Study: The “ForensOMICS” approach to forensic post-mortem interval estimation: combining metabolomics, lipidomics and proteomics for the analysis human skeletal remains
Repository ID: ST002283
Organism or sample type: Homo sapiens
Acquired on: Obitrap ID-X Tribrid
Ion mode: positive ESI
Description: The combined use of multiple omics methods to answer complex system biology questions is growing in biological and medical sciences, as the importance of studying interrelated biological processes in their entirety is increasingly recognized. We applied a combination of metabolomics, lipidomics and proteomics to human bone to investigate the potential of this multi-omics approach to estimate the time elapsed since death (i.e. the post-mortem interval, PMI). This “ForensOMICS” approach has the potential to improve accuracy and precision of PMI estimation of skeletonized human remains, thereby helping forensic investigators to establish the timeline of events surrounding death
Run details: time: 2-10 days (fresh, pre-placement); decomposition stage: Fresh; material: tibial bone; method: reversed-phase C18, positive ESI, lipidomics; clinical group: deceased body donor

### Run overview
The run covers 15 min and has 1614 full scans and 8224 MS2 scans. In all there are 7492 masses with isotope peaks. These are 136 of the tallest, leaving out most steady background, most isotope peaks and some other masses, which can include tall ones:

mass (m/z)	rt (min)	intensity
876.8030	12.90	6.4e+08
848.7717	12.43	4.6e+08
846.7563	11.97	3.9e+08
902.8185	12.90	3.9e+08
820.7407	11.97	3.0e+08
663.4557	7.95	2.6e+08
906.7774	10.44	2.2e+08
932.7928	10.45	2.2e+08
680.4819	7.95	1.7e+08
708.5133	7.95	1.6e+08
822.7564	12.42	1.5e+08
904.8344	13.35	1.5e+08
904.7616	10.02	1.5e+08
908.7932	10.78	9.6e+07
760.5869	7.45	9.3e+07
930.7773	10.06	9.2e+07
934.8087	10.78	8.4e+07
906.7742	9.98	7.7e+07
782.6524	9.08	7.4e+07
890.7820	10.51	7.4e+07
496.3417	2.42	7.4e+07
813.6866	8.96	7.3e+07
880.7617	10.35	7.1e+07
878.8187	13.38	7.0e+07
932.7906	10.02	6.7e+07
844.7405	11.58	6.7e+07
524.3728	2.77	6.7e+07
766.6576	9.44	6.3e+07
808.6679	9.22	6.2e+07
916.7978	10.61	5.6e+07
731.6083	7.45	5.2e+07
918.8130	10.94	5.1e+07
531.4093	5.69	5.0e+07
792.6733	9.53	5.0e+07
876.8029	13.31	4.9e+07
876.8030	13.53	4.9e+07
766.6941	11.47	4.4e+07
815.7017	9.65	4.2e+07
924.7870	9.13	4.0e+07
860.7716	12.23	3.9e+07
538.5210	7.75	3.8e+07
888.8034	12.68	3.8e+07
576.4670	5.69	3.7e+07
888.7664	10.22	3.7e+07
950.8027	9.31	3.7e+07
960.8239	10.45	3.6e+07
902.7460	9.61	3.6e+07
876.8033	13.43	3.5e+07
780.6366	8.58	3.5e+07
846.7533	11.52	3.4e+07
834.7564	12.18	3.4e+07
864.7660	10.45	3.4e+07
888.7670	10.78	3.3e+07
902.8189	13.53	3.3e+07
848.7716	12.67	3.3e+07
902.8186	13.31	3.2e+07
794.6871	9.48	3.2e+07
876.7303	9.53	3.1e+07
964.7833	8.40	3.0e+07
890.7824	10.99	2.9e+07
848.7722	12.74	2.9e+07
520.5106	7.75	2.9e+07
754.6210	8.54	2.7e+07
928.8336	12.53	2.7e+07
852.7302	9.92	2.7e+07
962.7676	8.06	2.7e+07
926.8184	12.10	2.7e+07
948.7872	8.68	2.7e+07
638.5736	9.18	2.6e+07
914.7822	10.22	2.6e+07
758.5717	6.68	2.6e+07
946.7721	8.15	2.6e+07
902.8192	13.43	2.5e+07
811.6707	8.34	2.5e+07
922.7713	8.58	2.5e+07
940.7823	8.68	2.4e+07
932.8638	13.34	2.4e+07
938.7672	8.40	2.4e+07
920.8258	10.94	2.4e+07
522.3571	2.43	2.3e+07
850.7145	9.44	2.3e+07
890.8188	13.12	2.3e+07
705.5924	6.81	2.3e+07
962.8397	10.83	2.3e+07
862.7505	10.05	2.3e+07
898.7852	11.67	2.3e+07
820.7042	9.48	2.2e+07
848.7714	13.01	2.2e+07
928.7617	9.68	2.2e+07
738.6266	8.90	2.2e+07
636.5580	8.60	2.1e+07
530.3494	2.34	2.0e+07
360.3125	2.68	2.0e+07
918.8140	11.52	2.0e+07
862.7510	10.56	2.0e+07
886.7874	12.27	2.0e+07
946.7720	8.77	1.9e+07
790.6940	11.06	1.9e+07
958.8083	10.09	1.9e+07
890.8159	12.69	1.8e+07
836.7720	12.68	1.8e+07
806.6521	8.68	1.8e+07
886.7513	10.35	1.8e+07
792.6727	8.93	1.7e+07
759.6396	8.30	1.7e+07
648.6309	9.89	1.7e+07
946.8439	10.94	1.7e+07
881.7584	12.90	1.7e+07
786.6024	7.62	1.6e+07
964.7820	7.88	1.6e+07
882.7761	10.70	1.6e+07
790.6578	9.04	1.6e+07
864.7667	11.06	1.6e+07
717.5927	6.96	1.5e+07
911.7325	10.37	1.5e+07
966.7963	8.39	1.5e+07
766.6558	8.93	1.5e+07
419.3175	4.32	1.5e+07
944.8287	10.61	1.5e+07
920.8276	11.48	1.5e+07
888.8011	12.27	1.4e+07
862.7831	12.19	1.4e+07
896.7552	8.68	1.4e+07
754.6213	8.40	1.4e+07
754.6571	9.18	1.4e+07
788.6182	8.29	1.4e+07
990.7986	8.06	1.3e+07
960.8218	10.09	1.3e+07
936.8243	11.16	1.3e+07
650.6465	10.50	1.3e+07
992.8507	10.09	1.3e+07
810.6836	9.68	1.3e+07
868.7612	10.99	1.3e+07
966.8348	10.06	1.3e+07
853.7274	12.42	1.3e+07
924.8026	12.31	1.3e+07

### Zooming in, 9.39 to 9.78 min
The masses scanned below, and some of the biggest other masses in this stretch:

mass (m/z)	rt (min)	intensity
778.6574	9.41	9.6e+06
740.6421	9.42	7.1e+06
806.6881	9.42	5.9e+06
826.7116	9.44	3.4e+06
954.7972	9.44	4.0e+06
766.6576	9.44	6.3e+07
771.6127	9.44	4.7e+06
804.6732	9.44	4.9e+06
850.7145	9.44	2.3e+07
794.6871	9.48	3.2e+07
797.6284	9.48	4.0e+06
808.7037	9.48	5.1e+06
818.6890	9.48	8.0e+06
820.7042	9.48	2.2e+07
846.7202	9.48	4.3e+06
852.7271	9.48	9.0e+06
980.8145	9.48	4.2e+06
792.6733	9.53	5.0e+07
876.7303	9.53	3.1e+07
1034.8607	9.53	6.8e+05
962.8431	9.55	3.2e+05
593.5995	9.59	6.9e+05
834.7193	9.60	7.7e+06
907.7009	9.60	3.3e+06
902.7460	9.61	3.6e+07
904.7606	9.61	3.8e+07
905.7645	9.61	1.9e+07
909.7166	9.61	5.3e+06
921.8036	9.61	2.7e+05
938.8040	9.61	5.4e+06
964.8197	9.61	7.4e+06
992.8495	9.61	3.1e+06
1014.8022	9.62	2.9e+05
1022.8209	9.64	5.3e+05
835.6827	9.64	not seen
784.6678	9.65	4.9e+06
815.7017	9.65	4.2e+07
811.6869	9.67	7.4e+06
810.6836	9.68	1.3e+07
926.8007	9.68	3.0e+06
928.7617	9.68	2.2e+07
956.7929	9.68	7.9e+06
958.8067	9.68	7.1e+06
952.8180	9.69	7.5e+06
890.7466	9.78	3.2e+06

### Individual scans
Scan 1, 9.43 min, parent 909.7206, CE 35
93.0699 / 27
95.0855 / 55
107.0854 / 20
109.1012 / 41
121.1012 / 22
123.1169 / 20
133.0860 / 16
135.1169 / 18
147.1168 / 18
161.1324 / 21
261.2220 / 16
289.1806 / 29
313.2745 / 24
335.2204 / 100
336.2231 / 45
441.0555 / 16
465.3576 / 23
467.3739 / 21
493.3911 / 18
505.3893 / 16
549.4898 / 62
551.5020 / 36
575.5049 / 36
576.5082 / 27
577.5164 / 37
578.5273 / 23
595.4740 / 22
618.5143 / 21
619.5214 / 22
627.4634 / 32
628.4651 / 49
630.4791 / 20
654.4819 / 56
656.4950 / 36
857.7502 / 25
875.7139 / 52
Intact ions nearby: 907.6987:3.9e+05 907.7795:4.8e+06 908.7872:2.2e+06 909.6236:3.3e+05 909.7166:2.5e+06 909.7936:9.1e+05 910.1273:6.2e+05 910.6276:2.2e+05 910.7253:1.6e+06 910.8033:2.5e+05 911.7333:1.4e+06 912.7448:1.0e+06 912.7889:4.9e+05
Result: Ion formula probably C55H98NaO8+.
Assigned peaks:
- 654.4819 = C39H67NaO6+•
- 627.4634 = C39H63O6+
- 595.4740 = C39H63O4+
- 577.5164 = C35H70NaO4+
- 575.5049 = C37H67O4+
- 549.4898 = C35H65O4+
- 505.3893 = C31H53O5+
- 493.3911 = C30H53O5+
- 467.3739 = C28H51O5+
- 465.3576 = C28H49O5+
- 335.2204 = C18H32NaO4+
- 313.2745 = C19H37O3+
- 289.1806 = C18H25O3+
- 261.2220 = C18H29O+
- 161.1324 = C12H17+
- 147.1168 = C11H15+
- 135.1169 = C10H15+
- 123.1169 = C9H15+
- 121.1012 = C9H13+
- 109.1012 = C8H13+
- 107.0854 = C8H11+
- 95.0855 = C7H11+
- 93.0699 = C7H9+

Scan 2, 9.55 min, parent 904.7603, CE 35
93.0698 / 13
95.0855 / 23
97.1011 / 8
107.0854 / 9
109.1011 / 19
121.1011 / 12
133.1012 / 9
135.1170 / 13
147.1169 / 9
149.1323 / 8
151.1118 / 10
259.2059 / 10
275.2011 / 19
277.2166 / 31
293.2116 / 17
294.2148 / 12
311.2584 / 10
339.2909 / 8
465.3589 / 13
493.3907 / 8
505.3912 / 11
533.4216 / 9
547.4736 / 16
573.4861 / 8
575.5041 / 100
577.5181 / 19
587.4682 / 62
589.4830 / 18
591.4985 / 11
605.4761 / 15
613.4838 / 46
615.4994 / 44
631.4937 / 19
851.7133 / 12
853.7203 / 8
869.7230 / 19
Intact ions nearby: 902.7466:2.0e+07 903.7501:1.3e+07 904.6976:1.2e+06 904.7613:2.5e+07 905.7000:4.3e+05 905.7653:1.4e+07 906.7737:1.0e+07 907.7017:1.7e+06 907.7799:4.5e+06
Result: Ion formula probably C55H102NO8+.
Assigned peaks:
- 869.7230 = C55H97O7+ (H2O + NH3 lost)
- 851.7133 = C55H95O6+ (2 H2O + NH3 lost)
- 631.4937 = C39H67O6+
- 615.4994 = C39H67O5+
- 605.4761 = C37H65O6+
- 591.4985 = C37H67O5+
- 589.4830 = C37H65O5+
- 587.4682 = C37H63O5+
- 577.5181 = C37H69O4+
- 575.5041 = C37H67O4+
- 573.4861 = C37H65O4+
- 547.4736 = C35H63O4+
- 533.4216 = C33H57O5+
- 505.3912 = C31H53O5+
- 493.3907 = C30H53O5+
- 465.3589 = C28H49O5+
- 339.2909 = C21H39O3+
- 311.2584 = C19H35O3+
- 293.2116 = C18H29O3+
- 277.2166 = C18H29O2+
- 275.2011 = C18H27O2+
- 259.2059 = C18H27O+
- 151.1118 = C10H15O+
- 149.1323 = C11H17+
- 147.1169 = C11H15+
- 135.1170 = C10H15+
- 121.1011 = C9H13+
- 109.1011 = C8H13+
- 107.0854 = C8H11+
- 97.1011 = C7H13+
- 95.0855 = C7H11+
- 93.0698 = C7H9+

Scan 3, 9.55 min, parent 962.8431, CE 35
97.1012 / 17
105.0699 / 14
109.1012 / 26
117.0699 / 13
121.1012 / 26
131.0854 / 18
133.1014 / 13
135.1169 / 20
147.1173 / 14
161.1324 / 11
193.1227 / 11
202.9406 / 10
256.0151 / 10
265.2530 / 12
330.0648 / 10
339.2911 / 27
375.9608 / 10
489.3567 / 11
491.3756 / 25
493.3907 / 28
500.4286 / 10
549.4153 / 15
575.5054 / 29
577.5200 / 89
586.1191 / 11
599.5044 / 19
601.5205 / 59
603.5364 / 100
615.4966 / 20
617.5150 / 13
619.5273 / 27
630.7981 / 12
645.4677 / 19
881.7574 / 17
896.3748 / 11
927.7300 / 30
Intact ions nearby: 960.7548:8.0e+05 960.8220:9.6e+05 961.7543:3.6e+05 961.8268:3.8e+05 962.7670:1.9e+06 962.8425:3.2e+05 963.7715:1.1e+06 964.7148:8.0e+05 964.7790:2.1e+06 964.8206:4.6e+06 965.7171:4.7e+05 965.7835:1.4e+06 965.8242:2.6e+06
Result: By mass alone: 161.1324 C12H17+, 147.1173 C11H15+, 135.1169 C10H15+, 131.0854 C10H11+, 121.1012 C9H13+, 117.0699 C9H9+, 109.1012 C8H13+, 105.0699 C8H9+, 97.1012 C7H13+. The spectrum may be mixed.

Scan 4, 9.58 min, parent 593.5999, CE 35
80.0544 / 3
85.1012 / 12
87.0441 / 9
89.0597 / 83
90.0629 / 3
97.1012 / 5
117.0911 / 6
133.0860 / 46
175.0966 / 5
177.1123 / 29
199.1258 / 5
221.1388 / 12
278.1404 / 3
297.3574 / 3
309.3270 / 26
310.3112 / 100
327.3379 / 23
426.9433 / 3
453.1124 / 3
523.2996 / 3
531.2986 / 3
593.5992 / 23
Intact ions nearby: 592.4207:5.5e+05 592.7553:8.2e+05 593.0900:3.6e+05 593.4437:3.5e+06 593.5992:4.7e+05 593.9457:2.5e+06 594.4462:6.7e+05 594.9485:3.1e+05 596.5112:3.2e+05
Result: [M+H]+ of C38H76N2O2; a weak lead is CCCCCCCCCCCCCCCCCC(=O)NCCNC(=O)CCCCCCCCCCCCCCCCC or something close to it. Estimated probability 0.64. Class: Fatty Acyls. The spectrum may be mixed.
Assigned peaks:
- 593.5992 = precursor
- 327.3379 = C20H43N2O+
- 310.3112 = C20H40NO+
- 309.3270 = C20H41N2+
- 117.0911 = C6H13O2+
- 97.1012 = C7H13+
- 87.0441 = C4H7O2+
- 85.1012 = C6H13+

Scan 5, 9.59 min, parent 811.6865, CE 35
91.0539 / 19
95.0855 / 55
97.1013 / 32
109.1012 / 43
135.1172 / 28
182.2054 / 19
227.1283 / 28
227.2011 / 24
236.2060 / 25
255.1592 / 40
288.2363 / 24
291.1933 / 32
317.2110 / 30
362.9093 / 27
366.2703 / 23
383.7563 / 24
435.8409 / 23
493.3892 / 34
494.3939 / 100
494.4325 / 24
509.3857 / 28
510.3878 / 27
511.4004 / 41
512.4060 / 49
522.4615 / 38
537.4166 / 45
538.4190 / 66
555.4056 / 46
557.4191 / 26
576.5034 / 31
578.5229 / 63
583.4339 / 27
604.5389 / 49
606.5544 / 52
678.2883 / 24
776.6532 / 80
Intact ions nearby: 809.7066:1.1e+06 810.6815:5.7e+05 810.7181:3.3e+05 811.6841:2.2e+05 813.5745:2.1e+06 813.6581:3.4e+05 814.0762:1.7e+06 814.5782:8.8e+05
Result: Ion formula probably C48H92NO8+. What was isolated is the M+1 isotope of that ion.

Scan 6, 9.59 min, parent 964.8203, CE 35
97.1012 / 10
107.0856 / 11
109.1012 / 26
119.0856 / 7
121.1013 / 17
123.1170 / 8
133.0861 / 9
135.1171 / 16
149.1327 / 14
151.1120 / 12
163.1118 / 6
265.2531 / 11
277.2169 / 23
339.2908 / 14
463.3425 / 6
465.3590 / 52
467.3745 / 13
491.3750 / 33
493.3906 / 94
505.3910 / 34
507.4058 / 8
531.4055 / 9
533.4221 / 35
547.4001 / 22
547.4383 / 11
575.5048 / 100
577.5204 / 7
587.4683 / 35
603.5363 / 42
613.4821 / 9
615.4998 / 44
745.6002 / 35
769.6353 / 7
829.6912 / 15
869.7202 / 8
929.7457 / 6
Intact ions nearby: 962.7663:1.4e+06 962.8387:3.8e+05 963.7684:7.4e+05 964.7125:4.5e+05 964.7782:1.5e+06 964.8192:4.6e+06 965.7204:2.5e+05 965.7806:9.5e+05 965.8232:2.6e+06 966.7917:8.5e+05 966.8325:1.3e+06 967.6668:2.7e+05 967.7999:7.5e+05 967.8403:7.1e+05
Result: By mass alone: 163.1118 C11H15O+, 151.1120 C10H15O+, 149.1327 C11H17+, 135.1171 C10H15+, 123.1170 C9H15+, 121.1013 C9H13+, 119.0856 C9H11+, 109.1012 C8H13+, 107.0856 C8H11+, 97.1012 C7H13+.

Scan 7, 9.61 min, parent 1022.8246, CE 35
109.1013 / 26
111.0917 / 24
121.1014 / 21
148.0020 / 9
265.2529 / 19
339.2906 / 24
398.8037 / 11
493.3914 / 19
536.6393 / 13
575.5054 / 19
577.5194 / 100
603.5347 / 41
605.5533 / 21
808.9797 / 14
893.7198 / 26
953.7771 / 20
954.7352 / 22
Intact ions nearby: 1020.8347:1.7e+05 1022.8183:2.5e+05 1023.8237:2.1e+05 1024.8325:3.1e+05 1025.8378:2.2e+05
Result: Ion formula probably C67H108NO6+. A better scan would help confirm this. Estimated probability 0.70.
Assigned peaks:
- 893.7198 = C64H93O2+
- 603.5347 = C39H71O4+
- 577.5194 = C37H69O4+
- 575.5054 = C37H67O4+
- 493.3914 = C33H51NO2+•
- 339.2906 = C21H39O3+
- 265.2529 = C18H33O+
- 121.1014 = C9H13+
- 109.1013 = C8H13+

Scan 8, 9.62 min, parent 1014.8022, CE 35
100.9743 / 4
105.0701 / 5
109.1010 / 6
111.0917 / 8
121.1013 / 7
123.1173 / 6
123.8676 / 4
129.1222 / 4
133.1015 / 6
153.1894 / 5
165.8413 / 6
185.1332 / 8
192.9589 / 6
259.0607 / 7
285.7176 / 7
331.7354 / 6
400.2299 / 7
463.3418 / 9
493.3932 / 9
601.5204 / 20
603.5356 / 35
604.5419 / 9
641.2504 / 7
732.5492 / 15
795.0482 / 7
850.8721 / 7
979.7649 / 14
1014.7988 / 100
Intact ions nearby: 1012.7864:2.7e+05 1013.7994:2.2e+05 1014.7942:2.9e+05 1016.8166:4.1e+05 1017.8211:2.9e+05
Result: Neutral losses: H2O + NH3 to 979.7649. By mass alone: 123.1173 C9H15+, 121.1013 C9H13+, 111.0917 C6H11N2+, 109.1010 C8H13+, 105.0701 C8H9+.

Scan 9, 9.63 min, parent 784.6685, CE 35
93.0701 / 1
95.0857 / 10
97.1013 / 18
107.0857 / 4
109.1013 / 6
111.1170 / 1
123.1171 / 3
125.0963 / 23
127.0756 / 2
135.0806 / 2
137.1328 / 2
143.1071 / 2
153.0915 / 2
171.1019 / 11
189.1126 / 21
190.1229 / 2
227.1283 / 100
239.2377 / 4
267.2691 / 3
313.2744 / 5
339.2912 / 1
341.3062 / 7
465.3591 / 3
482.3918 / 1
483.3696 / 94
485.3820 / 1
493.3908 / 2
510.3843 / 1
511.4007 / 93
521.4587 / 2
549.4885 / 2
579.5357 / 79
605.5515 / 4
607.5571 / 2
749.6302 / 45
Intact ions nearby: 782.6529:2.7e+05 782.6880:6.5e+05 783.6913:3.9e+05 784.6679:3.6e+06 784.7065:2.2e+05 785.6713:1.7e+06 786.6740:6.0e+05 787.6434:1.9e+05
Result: Ion formula probably C46H90NO8+.
Assigned peaks:
- 749.6302 = C46H85O7+ (H2O + NH3 lost)
- 605.5515 = C39H73O4+
- 579.5357 = C37H71O4+
- 511.4007 = C30H55O6+
- 483.3696 = C28H51O6+
- 341.3062 = C21H41O3+
- 313.2744 = C19H37O3+
- 239.2377 = C16H31O+
- 227.1283 = C12H19O4+
- 189.1126 = C9H17O4+
- 171.1019 = C9H15O3+
- 125.0963 = C8H13O+
- 109.1013 = C8H13+
- 97.1013 = C7H13+
- 95.0857 = C7H11+

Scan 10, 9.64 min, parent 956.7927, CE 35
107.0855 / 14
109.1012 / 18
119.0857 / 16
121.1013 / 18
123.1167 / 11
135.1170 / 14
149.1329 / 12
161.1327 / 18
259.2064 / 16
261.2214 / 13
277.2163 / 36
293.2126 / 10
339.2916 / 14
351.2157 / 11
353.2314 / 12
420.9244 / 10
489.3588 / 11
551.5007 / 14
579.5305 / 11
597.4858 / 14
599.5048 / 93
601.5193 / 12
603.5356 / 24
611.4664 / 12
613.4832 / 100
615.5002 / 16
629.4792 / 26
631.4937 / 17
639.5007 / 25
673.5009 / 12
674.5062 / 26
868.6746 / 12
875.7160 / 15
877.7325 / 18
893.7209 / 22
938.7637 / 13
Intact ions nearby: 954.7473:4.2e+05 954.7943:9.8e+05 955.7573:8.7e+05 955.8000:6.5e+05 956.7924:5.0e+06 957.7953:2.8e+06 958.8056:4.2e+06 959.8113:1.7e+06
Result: Ion formula probably C59H106NO8+.
Assigned peaks:
- 893.7209 = C57H97O7+
- 877.7325 = C57H97O6+
- 875.7160 = C57H95O6+
- 639.5007 = C41H67O5+
- 631.4937 = C39H67O6+
- 629.4792 = C39H65O6+
- 615.5002 = C39H67O5+
- 613.4832 = C39H65O5+
- 611.4664 = C39H63O5+
- 603.5356 = C39H71O4+
- 601.5193 = C39H69O4+
- 599.5048 = C39H67O4+
- 597.4858 = C39H65O4+
- 489.3588 = C30H49O5+
- 353.2314 = C20H33O5+
- 351.2157 = C20H31O5+
- 339.2916 = C24H37N+•
- 277.2163 = C18H29O2+
- 261.2214 = C18H29O+
- 259.2064 = C18H27O+
- 161.1327 = C12H17+
- 149.1329 = C11H17+
- 135.1170 = C10H15+
- 123.1167 = C9H15+
- 121.1013 = C9H13+
- 119.0857 = C9H11+
- 109.1012 = C8H13+
- 107.0855 = C8H11+

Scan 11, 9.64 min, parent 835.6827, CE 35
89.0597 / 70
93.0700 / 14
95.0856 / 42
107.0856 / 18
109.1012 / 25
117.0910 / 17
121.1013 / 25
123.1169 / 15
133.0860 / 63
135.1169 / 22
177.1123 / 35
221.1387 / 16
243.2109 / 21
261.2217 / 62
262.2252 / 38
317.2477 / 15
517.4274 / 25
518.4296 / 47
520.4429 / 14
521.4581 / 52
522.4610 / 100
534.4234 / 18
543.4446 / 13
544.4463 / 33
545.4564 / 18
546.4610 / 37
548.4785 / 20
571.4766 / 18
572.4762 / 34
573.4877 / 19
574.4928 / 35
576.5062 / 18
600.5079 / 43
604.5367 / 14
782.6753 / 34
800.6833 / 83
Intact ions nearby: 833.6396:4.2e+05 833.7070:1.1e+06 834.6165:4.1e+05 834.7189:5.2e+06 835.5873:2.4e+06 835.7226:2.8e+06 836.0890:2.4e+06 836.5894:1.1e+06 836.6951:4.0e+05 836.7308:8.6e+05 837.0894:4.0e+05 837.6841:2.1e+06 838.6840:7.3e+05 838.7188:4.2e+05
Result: By mass alone: 135.1169 C10H15+, 123.1169 C9H15+, 121.1013 C9H13+, 117.0910 C6H13O2+, 109.1012 C8H13+, 107.0856 C8H11+, 95.0856 C7H11+, 93.0700 C7H9+, 89.0597 C4H9O2+. Possible markers: 89.0597 (polyethylene glycol unit).

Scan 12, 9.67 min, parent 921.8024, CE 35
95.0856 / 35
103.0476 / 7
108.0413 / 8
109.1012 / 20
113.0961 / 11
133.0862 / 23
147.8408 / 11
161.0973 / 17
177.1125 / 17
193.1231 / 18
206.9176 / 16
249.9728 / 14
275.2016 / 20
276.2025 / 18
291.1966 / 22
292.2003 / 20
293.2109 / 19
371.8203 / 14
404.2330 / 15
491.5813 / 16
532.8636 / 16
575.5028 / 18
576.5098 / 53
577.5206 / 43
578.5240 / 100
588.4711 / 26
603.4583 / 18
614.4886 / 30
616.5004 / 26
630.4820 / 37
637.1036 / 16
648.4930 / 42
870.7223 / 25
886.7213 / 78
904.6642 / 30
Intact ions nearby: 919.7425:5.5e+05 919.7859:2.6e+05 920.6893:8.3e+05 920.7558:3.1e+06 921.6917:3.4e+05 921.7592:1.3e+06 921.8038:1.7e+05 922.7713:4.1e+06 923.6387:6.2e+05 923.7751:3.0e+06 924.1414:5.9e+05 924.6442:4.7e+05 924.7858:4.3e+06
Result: By mass alone: 113.0961 C7H13O+, 109.1012 C8H13+, 95.0856 C7H11+. The spectrum may be mixed.

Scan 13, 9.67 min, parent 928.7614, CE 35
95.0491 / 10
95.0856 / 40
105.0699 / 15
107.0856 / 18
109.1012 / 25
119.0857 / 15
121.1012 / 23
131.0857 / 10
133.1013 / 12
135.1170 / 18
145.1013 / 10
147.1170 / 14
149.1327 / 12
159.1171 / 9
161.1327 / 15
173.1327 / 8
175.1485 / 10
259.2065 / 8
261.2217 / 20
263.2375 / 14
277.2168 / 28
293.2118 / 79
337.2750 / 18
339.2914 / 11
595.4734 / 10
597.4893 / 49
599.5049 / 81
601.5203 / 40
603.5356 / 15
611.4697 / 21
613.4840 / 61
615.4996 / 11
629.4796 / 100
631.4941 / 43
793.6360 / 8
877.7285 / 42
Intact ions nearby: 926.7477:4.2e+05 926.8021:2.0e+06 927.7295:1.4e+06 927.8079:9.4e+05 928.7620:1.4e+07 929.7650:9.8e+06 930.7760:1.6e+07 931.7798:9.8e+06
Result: Likely formula C57H98O8 ([M+NH4]+, ion C57H102NO8+). Estimated probability 0.87. Class: Glycerolipids.
Assigned peaks:
- 631.4941 = C39H67O6+
- 629.4796 = C39H65O6+
- 615.4996 = C39H67O5+
- 613.4840 = C39H65O5+
- 611.4697 = C39H63O5+
- 603.5356 = C39H71O4+
- 601.5203 = C39H69O4+
- 599.5049 = C39H67O4+
- 597.4893 = C39H65O4+
- 595.4734 = C39H63O4+
- 339.2914 = C24H37N+•
- 337.2750 = C21H37O3+
- 293.2118 = C18H29O3+
- 277.2168 = C18H29O2+
- 263.2375 = C18H31O+
- 261.2217 = C18H29O+
- 259.2065 = C18H27O+
- 175.1485 = C13H19+
- 173.1327 = C13H17+
- 161.1327 = C12H17+
- 159.1171 = C12H15+
- 149.1327 = C11H17+
- 147.1170 = C11H15+
- 145.1013 = C11H13+
- 135.1170 = C10H15+
- 131.0857 = C10H11+
- 121.1012 = C9H13+
- 119.0857 = C9H11+
- 109.1012 = C8H13+
- 107.0856 = C8H11+
- 105.0699 = C8H9+
- 95.0856 = C7H11+
- 95.0491 = C6H7O+

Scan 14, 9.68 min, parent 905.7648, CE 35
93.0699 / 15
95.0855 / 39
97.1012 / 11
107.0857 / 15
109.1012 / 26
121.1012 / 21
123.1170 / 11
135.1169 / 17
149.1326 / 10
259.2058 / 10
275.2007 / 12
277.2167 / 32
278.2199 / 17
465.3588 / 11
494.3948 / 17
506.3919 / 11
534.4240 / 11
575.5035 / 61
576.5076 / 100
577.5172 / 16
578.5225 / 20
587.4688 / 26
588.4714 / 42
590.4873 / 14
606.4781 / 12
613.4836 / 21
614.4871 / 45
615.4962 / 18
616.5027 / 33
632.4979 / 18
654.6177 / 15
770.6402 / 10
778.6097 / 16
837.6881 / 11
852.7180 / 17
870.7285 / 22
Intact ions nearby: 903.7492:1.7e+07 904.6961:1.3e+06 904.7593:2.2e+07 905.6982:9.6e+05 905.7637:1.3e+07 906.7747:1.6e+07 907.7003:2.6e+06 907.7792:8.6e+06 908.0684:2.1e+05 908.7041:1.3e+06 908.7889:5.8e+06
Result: Ion formula probably C55H102NO8+. What was isolated is the M+1 isotope of that ion.

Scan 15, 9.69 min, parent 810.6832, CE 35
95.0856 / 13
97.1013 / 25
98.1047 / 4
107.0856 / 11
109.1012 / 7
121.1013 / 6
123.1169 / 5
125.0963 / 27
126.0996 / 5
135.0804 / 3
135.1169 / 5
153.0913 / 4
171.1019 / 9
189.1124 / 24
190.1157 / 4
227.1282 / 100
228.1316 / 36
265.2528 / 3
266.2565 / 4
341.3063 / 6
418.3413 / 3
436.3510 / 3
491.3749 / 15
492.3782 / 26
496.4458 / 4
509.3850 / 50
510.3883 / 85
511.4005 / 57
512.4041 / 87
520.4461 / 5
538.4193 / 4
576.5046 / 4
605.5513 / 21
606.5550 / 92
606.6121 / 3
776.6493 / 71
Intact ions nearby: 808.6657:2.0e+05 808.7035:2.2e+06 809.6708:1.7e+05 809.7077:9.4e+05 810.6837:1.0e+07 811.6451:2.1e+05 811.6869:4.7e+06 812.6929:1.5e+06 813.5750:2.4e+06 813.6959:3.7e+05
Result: Likely formula C48H88O8 ([M+NH4]+, ion C48H92NO8+).

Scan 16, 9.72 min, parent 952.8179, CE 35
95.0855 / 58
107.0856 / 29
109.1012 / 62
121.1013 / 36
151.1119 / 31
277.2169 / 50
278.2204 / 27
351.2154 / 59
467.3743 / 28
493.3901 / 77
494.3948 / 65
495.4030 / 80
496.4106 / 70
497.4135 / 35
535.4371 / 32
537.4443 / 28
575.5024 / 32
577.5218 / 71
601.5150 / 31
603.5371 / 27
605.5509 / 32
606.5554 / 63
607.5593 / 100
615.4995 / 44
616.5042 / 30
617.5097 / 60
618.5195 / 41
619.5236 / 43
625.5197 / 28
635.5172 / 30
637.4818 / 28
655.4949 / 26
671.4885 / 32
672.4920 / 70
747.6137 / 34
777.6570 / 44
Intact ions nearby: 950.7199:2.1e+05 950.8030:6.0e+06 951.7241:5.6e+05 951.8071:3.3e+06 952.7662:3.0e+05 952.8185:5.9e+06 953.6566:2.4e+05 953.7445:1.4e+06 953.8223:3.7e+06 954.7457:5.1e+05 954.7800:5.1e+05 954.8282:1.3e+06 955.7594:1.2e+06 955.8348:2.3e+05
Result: By mass alone: 151.1119 C10H15O+, 121.1013 C9H13+, 109.1012 C8H13+, 107.0856 C8H11+, 95.0855 C7H11+.

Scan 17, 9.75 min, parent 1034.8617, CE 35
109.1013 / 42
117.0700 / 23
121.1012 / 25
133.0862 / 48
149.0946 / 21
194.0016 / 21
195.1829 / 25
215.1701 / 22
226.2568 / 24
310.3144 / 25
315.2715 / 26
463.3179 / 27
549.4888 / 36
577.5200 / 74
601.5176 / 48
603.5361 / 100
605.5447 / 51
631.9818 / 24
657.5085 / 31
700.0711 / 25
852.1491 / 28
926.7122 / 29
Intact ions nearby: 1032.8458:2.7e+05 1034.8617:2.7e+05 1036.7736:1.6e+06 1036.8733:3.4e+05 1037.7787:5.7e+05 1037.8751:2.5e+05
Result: By mass alone: 121.1012 C9H13+, 117.0700 C9H9+, 109.1013 C8H13+.

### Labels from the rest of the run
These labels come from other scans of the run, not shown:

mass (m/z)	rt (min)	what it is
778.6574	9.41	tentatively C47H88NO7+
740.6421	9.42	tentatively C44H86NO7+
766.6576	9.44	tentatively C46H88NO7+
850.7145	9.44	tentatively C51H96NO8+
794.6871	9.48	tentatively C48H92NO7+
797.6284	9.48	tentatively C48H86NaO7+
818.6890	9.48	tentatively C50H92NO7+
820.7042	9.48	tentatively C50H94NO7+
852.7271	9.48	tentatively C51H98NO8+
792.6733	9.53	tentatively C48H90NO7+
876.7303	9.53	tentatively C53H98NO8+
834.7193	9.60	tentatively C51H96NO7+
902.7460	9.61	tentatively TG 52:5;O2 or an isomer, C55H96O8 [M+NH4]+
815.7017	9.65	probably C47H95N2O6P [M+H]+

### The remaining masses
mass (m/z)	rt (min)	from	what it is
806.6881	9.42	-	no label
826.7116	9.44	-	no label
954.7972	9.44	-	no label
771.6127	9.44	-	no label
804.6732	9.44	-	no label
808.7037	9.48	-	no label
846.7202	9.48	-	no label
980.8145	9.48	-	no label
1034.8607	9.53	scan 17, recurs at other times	no label (perhaps background, or a peak's tail)
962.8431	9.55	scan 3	no label
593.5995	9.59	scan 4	tentatively CCCCCCCCCCCCCCCCCC(=O)NCCNC(=O)CCCCCCCCCCCCCCCCC or an isomer, C38H76N2O2 [M+H]+ (the spectrum may be mixed), usually a lab contaminant
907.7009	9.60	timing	probably [M+Na]+ of the molecule that gives 902.7460 (tentatively TG 52:5;O2 or an isomer)
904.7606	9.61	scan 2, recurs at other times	tentatively C55H102NO8+ (perhaps background, or a peak's tail)
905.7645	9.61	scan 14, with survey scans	probably an isotope peak of 904.7606
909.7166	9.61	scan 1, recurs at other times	tentatively C55H98NaO8+ (perhaps background, or a peak's tail)
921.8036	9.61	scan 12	no label
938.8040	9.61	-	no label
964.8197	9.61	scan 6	no label
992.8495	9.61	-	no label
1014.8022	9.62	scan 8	no label
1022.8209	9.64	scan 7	tentatively C67H108NO6+
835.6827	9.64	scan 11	no label
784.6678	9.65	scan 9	tentatively C46H90NO8+
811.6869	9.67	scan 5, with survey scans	probably an isotope peak of 810.6836
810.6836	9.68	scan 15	probably C48H88O8 [M+NH4]+
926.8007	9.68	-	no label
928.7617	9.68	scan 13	probably C57H98O8 [M+NH4]+
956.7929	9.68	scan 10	tentatively C59H106NO8+
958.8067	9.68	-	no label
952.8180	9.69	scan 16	no label
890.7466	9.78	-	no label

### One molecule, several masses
- At 9.61 min, 2 masses probably come from one molecule, tentatively TG 52:5;O2 or an isomer (C55H96O8): 902.7460 [M+NH4]+ and 907.7009 [M+Na]+.